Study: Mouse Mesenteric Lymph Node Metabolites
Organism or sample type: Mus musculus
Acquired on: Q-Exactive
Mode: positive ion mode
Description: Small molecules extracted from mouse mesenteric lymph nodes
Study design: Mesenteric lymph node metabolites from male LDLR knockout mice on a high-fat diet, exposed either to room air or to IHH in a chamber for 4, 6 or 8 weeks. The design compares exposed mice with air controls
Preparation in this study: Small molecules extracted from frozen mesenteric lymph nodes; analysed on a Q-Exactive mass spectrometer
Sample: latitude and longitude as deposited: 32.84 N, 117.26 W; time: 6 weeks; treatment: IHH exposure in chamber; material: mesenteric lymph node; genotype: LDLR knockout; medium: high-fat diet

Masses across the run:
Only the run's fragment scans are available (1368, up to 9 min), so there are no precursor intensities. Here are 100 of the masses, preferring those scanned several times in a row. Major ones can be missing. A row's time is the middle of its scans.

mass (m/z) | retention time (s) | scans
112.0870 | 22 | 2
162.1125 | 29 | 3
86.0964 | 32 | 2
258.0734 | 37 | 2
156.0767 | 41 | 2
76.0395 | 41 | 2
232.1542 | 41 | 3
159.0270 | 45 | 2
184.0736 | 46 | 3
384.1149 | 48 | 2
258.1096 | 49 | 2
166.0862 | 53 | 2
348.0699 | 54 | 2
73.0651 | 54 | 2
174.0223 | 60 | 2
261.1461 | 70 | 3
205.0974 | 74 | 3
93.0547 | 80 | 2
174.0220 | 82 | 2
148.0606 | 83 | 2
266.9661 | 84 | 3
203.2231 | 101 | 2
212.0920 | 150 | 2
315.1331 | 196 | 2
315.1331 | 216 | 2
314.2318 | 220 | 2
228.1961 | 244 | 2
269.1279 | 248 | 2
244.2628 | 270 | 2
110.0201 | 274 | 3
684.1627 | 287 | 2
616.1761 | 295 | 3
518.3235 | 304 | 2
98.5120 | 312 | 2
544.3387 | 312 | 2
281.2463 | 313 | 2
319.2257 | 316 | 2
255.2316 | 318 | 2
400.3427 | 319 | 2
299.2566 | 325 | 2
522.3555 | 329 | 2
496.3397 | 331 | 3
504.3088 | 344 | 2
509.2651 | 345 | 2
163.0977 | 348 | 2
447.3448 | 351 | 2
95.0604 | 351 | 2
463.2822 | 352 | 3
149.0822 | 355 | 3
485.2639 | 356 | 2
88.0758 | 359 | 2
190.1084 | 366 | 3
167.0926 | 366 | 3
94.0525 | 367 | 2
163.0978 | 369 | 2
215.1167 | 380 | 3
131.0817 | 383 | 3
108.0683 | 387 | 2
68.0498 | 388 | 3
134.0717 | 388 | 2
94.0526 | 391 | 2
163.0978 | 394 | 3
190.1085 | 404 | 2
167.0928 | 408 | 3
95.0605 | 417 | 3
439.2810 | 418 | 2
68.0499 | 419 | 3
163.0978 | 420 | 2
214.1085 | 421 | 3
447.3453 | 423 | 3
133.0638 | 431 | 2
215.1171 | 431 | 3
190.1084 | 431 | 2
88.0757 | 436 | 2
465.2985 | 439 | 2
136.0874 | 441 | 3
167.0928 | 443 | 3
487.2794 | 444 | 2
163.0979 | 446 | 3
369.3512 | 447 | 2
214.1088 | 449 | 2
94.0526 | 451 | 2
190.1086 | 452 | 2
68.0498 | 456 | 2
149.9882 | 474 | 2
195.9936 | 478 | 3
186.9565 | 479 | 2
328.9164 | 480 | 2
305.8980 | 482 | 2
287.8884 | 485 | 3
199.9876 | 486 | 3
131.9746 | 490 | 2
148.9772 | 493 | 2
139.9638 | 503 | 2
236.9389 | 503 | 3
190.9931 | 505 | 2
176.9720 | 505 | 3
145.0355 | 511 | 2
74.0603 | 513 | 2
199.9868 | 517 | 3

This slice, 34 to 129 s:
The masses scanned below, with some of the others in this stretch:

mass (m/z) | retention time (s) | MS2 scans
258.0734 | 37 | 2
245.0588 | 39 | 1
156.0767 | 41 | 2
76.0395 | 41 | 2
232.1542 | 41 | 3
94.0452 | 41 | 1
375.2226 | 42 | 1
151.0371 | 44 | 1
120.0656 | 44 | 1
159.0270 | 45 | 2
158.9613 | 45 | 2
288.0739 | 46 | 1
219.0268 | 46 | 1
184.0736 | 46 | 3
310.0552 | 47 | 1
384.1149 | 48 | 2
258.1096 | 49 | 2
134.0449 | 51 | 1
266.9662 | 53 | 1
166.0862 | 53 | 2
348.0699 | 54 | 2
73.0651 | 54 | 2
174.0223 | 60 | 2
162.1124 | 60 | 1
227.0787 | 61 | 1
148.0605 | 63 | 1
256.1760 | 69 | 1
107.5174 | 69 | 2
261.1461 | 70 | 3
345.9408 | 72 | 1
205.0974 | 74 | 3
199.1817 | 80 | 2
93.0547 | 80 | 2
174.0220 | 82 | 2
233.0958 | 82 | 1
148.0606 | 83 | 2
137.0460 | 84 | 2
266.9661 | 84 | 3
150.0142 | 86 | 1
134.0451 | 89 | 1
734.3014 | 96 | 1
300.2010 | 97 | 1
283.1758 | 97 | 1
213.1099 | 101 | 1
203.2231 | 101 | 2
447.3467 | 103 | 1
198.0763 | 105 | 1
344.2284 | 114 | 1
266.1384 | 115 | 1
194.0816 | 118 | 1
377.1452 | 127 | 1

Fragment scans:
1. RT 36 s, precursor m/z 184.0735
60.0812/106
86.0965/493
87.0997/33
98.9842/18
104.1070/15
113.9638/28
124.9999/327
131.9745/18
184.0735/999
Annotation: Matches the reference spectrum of Phosphocholine. Formula C5H15NO4P, ion [M]+, structure C[N+](C)(C)CCOP(=O)(O)O.
Fragment ions: 184.0735: precursor | 124.9999: C2H6O4P+ loss of C3H9N | 104.1070: C5H14NO+ choline | 98.9842: H4O4P+ loss of C5H11N | 86.0965: C5H12N+ loss of H3PO4 | 60.0812: C3H10N+ protonated trimethylamine

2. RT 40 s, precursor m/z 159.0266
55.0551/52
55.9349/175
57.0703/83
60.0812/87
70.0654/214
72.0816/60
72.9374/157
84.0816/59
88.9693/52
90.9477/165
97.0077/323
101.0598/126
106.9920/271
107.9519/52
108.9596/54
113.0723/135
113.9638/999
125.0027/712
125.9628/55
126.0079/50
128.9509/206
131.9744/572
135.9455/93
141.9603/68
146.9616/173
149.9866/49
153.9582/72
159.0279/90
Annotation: Formula: undetermined. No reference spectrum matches.

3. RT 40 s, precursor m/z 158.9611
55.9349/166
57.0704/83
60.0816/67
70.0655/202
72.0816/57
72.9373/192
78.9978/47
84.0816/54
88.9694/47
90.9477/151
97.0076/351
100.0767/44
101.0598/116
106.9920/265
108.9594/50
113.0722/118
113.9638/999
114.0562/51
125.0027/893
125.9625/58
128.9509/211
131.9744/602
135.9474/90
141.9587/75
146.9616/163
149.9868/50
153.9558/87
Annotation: Likely inorganic or metal-containing ion.

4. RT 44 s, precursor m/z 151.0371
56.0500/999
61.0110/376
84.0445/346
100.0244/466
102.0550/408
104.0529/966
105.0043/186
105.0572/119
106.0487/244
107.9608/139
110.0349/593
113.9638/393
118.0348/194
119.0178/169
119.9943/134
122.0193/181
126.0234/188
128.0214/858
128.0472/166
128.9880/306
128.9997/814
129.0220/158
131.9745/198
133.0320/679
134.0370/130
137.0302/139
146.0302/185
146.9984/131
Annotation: Losses from the precursor: CH5N to 119.9943. Fragments with one fitting formula: 84.0445 C4H6NO+. Often a marker: 84.0445 (glutamate or glutamine fragment); isomers are possible. Formula: undetermined. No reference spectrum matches.

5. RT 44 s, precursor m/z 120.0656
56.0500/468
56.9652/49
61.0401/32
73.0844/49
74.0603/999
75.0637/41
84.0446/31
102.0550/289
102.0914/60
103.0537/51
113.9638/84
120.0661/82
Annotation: Likely formula C4H9NO3 ([M+H]+, ion C4H10NO3+).
Fragment ions: 120.0661: precursor | 102.0550: C4H8NO2+ loss of H2O | 74.0603: C3H8NO+ loss of CH2O2 | 56.0500: C3H6N+ loss of CH2O2 + H2O
Chance of each structure for C4H9NO3 [M+H]+: threonine, CC(O)C(N)C(=O)O, p=0.16 | other, p=0.84

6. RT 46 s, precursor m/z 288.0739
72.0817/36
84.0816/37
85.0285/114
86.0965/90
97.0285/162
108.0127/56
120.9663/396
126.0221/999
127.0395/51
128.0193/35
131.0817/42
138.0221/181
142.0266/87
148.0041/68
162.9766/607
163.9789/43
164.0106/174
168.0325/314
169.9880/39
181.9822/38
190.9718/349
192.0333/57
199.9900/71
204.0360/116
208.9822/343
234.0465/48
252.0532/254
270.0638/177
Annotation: Likely formula C8H17NO8S ([M+H]+, ion C8H18NO8S+). A better scan would help confirm this.
Fragment ions: 270.0638: C8H16NO7S+ loss of H2O | 252.0532: C8H14NO6S+ loss of 2 H2O | 192.0333: C6H10NO4S+ | 168.0325: C4H10NO4S+ | 138.0221: C3H8NO3S+ | 127.0395: C6H7O3+ | 126.0221: C2H8NO3S+ | 108.0127: C2H6NO2S+ | 97.0285: C5H5O2+ | 86.0965: C5H12N+ | 85.0285: C4H5O2+
Chance of each structure for C8H17NO8S [M+H]+: O=C(CNCCS(=O)(=O)O)C(O)C(O)C(O)CO, p=0.19 | O=CC(NCCS(=O)(=O)O)C(O)C(O)C(O)CO (in silico), p=0.10 | other, p=0.71

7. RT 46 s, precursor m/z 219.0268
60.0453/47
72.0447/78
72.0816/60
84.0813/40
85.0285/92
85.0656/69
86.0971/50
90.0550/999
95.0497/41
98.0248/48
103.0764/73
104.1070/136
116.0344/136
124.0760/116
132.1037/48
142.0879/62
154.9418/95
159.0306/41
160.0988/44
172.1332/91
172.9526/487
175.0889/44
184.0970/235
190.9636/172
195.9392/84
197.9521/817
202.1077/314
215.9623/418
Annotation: Fragments with one fitting formula: 116.0344 C4H6NO3+, 90.0550 C3H8NO2+, 85.0285 C4H5O2+, 72.0447 C3H6NO+. Formula: undetermined. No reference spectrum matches.

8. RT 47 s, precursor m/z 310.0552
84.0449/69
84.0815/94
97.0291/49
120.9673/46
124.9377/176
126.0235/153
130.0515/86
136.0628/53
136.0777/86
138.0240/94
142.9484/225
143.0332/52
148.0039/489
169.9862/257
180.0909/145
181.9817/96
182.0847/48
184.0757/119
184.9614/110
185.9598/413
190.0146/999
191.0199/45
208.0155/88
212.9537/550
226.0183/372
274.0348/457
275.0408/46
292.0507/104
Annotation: Appears at about the same time as scan 6, and together they fit one molecule, C8H17NO8S, as [M+H]+ there and [M+Na]+ here. From this scan alone: Losses from the precursor: 2 H2O to 274.0348, C6H10O5 to 148.0039. Fragments with one fitting formula: 84.0815 C5H10N+, 84.0449 C4H6NO+. Formula: undetermined. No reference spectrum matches.

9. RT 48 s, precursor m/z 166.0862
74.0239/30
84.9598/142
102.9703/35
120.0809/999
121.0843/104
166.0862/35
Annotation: Composition C9H12NO2+; not identified further. Class: Carboxylic acids and derivatives.
Fragment ions: 166.0862: precursor | 120.0809: C8H10N+ loss of CH2O2

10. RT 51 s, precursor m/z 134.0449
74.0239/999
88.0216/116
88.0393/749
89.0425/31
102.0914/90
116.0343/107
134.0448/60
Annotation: Composition C4H8NO4+; not identified further.
Fragment ions: 134.0448: precursor | 116.0343: C4H6NO3+ loss of H2O | 88.0393: C3H6NO2+ loss of CH2O2 | 74.0239: C2H4NO2+ loss of C2H4O2

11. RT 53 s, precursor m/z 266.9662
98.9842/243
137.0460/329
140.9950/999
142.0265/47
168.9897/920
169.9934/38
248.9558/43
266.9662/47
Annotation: Likely 2,3-Bisphosphoglyceric acid, O=C(O)C(COP(=O)(O)O)OP(=O)(O)O (C3H8O10P2, [M+H]+). Class: Organic phosphonic acids and derivatives.
Fragment ions: 266.9662: precursor | 248.9558: C3H7O9P2+ loss of H2O | 168.9897: C3H6O6P+ loss of H3PO4 | 140.9950: C2H6O5P+ | 98.9842: H4O4P+
Chance of each structure for C3H8O10P2 [M+H]+: 2,3-Bisphosphoglyceric acid, O=C(O)C(COP(=O)(O)O)OP(=O)(O)O, p=0.75 | 1,3-Bisphosphoglyceric acid, O=C(OP(=O)(O)O)C(O)COP(=O)(O)O, p=0.09 | (1,2-dihydroxy-3-oxo-3-phosphonooxypropyl)phosphonic acid, O=C(OP(=O)(O)O)C(O)C(O)P(=O)(O)O, p=0.03 | other, p=0.13

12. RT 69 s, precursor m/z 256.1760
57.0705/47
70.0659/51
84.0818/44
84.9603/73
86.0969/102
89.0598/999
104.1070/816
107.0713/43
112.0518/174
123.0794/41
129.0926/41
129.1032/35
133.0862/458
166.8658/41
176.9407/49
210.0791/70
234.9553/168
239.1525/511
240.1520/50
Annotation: Composition C10H26NO6+; not identified further.
Fragment ions: 133.0862: C6H13O3+ | 123.0794: C8H11O+ | 107.0713: C4H11O3+ | 89.0598: C4H9O2+ | 57.0705: C4H9+

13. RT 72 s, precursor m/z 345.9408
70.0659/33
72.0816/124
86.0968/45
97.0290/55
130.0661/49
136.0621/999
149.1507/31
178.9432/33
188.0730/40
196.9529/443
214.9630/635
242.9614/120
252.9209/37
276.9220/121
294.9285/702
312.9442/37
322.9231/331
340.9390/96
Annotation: Likely inorganic or metal-containing ion.

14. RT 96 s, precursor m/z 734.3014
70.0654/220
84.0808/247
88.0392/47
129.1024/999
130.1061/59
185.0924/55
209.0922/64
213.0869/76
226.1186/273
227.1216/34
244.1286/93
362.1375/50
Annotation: Composition C29H48N7O13S+; not identified further. Class: Polypeptides.
Fragment ions: 244.1286: C10H18N3O4+ | 226.1186: C10H16N3O3+ | 209.0922: C10H13N2O3+ | 185.0924: C8H13N2O3+ | 129.1024: C6H13N2O+ | 88.0392: C3H6NO2+ | 84.0808: C5H10N+ | 70.0654: C4H8N+

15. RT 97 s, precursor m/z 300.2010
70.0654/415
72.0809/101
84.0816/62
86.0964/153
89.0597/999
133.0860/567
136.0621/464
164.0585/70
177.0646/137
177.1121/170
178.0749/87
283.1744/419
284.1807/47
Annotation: Composition C12H30NO7+; not identified further.
Fragment ions: 283.1744: C12H27O7+ loss of NH3 | 133.0860: C6H13O3+ | 89.0597: C4H9O2+

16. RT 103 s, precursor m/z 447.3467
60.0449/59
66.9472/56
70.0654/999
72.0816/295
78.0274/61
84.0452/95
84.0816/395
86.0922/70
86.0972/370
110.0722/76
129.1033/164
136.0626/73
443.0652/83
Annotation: Fragments with one fitting formula: 129.1033 C6H13N2O+, 86.0972 C5H12N+, 84.0816 C5H10N+, 84.0452 C4H6NO+, 72.0816 C4H10N+, 70.0654 C4H8N+, 60.0449 C2H6NO+. Often a marker: 86.0972 (leucine or isoleucine immonium), 84.0816 (lysine or pipecolate immonium), 70.0654 (proline immonium); isomers are possible. Formula: undetermined. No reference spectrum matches.

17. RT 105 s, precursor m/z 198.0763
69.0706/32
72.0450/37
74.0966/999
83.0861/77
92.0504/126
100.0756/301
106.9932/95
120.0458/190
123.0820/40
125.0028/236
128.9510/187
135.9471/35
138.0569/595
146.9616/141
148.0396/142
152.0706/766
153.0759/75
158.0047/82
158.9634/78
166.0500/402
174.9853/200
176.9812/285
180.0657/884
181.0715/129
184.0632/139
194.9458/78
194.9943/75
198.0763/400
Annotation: Best ion formula, uncertain: C9H12NO4+. May be an in-source fragment.

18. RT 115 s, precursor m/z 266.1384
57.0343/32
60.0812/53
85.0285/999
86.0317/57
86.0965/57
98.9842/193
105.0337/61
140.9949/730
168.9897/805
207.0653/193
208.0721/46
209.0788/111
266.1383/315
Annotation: Composition C14H20NO4+; not identified further. Much of the strong signal is not assigned to this ion.

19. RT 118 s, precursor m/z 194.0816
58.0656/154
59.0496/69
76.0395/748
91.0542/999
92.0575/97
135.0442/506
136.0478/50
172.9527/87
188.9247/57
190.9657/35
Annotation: [M+H]+ of C10H11NO3: Phenylacetylglycine, O=C(O)CNC(=O)Cc1ccccc1. Class: Carboxylic acids and derivatives.
Fragment ions: 135.0442: C8H7O2+ loss of C2H5NO | 91.0542: C7H7+ benzyl/tropylium | 76.0395: C2H6NO2+ | 59.0496: C3H7O+ | 58.0656: C3H8N+
Chance of each structure for C10H11NO3 [M+H]+: Phenylacetylglycine, O=C(O)CNC(=O)Cc1ccccc1, p=0.92 | other, p=0.08

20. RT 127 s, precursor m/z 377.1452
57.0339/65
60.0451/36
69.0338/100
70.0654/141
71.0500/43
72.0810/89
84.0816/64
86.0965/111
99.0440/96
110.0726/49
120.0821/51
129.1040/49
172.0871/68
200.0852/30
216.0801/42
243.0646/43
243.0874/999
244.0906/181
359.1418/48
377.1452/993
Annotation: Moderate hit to Riboflavin, C(O)C(O)C(O)C(O)Cn1c2nc(=O)[nH]c(=O)c-2nc2cc(C)c(C)cc21; C17H20N4O6 as [M+H]+. The formula is firmer than the structure.
Fragment ions: 377.1452: precursor | 216.0801: C16H10N+ | 172.0871: C10H10N3+ | 99.0440: C5H7O2+ | 71.0500: C4H7O+ | 69.0338: C4H5O+ | 57.0339: C3H5O+

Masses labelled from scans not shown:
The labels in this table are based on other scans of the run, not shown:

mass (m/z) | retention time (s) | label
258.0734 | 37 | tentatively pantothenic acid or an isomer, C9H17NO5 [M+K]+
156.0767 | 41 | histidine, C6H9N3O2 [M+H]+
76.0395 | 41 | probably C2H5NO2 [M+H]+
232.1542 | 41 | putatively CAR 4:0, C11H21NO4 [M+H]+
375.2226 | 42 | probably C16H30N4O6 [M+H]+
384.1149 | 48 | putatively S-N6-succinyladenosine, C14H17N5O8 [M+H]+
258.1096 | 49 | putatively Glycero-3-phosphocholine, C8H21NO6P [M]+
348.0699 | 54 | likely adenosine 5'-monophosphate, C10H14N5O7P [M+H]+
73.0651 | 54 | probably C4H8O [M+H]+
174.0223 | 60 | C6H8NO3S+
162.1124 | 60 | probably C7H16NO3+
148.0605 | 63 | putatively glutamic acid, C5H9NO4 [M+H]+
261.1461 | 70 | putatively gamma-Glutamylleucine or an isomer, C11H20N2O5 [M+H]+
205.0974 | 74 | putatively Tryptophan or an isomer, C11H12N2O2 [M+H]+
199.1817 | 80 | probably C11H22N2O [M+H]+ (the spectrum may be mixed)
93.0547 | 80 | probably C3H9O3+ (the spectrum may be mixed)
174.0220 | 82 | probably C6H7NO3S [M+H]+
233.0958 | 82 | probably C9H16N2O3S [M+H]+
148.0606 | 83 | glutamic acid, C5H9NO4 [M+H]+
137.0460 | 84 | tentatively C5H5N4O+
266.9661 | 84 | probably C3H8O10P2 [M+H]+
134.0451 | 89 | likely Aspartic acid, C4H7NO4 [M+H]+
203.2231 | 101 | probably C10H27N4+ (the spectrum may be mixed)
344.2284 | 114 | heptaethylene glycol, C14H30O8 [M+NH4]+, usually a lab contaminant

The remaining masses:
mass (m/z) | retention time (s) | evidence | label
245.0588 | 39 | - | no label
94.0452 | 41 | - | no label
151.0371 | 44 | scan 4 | no label
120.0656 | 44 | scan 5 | probably C4H9NO3 [M+H]+
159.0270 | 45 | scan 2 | no label
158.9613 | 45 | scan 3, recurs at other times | probably an inorganic or metal-containing ion (perhaps background, or a peak's tail)
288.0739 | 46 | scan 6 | probably C8H17NO8S [M+H]+
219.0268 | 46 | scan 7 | no label
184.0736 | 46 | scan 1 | putatively Phosphocholine, C5H15NO4P [M]+
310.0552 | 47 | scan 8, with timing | probably [M+Na]+ of the molecule that gives 288.0739 (C8H17NO8S)
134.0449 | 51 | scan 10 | C4H8NO4+
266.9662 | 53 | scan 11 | likely 2,3-Bisphosphoglyceric acid, C3H8O10P2 [M+H]+
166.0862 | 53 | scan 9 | C9H12NO2+
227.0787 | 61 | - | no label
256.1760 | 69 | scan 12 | C10H26NO6+
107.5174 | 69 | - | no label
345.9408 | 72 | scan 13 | probably an inorganic or metal-containing ion
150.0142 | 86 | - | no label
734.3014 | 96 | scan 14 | C29H48N7O13S+
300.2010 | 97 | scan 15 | C12H30NO7+
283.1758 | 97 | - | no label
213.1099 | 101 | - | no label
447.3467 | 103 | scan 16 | no label
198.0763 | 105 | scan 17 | tentatively C9H12NO4+
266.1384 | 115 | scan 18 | probably C14H20NO4+ (the spectrum may be mixed)
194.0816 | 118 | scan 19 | Phenylacetylglycine, C10H11NO3 [M+H]+
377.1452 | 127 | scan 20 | tentatively Riboflavin or an isomer, C17H20N4O6 [M+H]+

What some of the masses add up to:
- At 46 s, 2 masses probably come from one molecule, C8H17NO8S: 288.0739 [M+H]+ and 310.0552 [M+Na]+.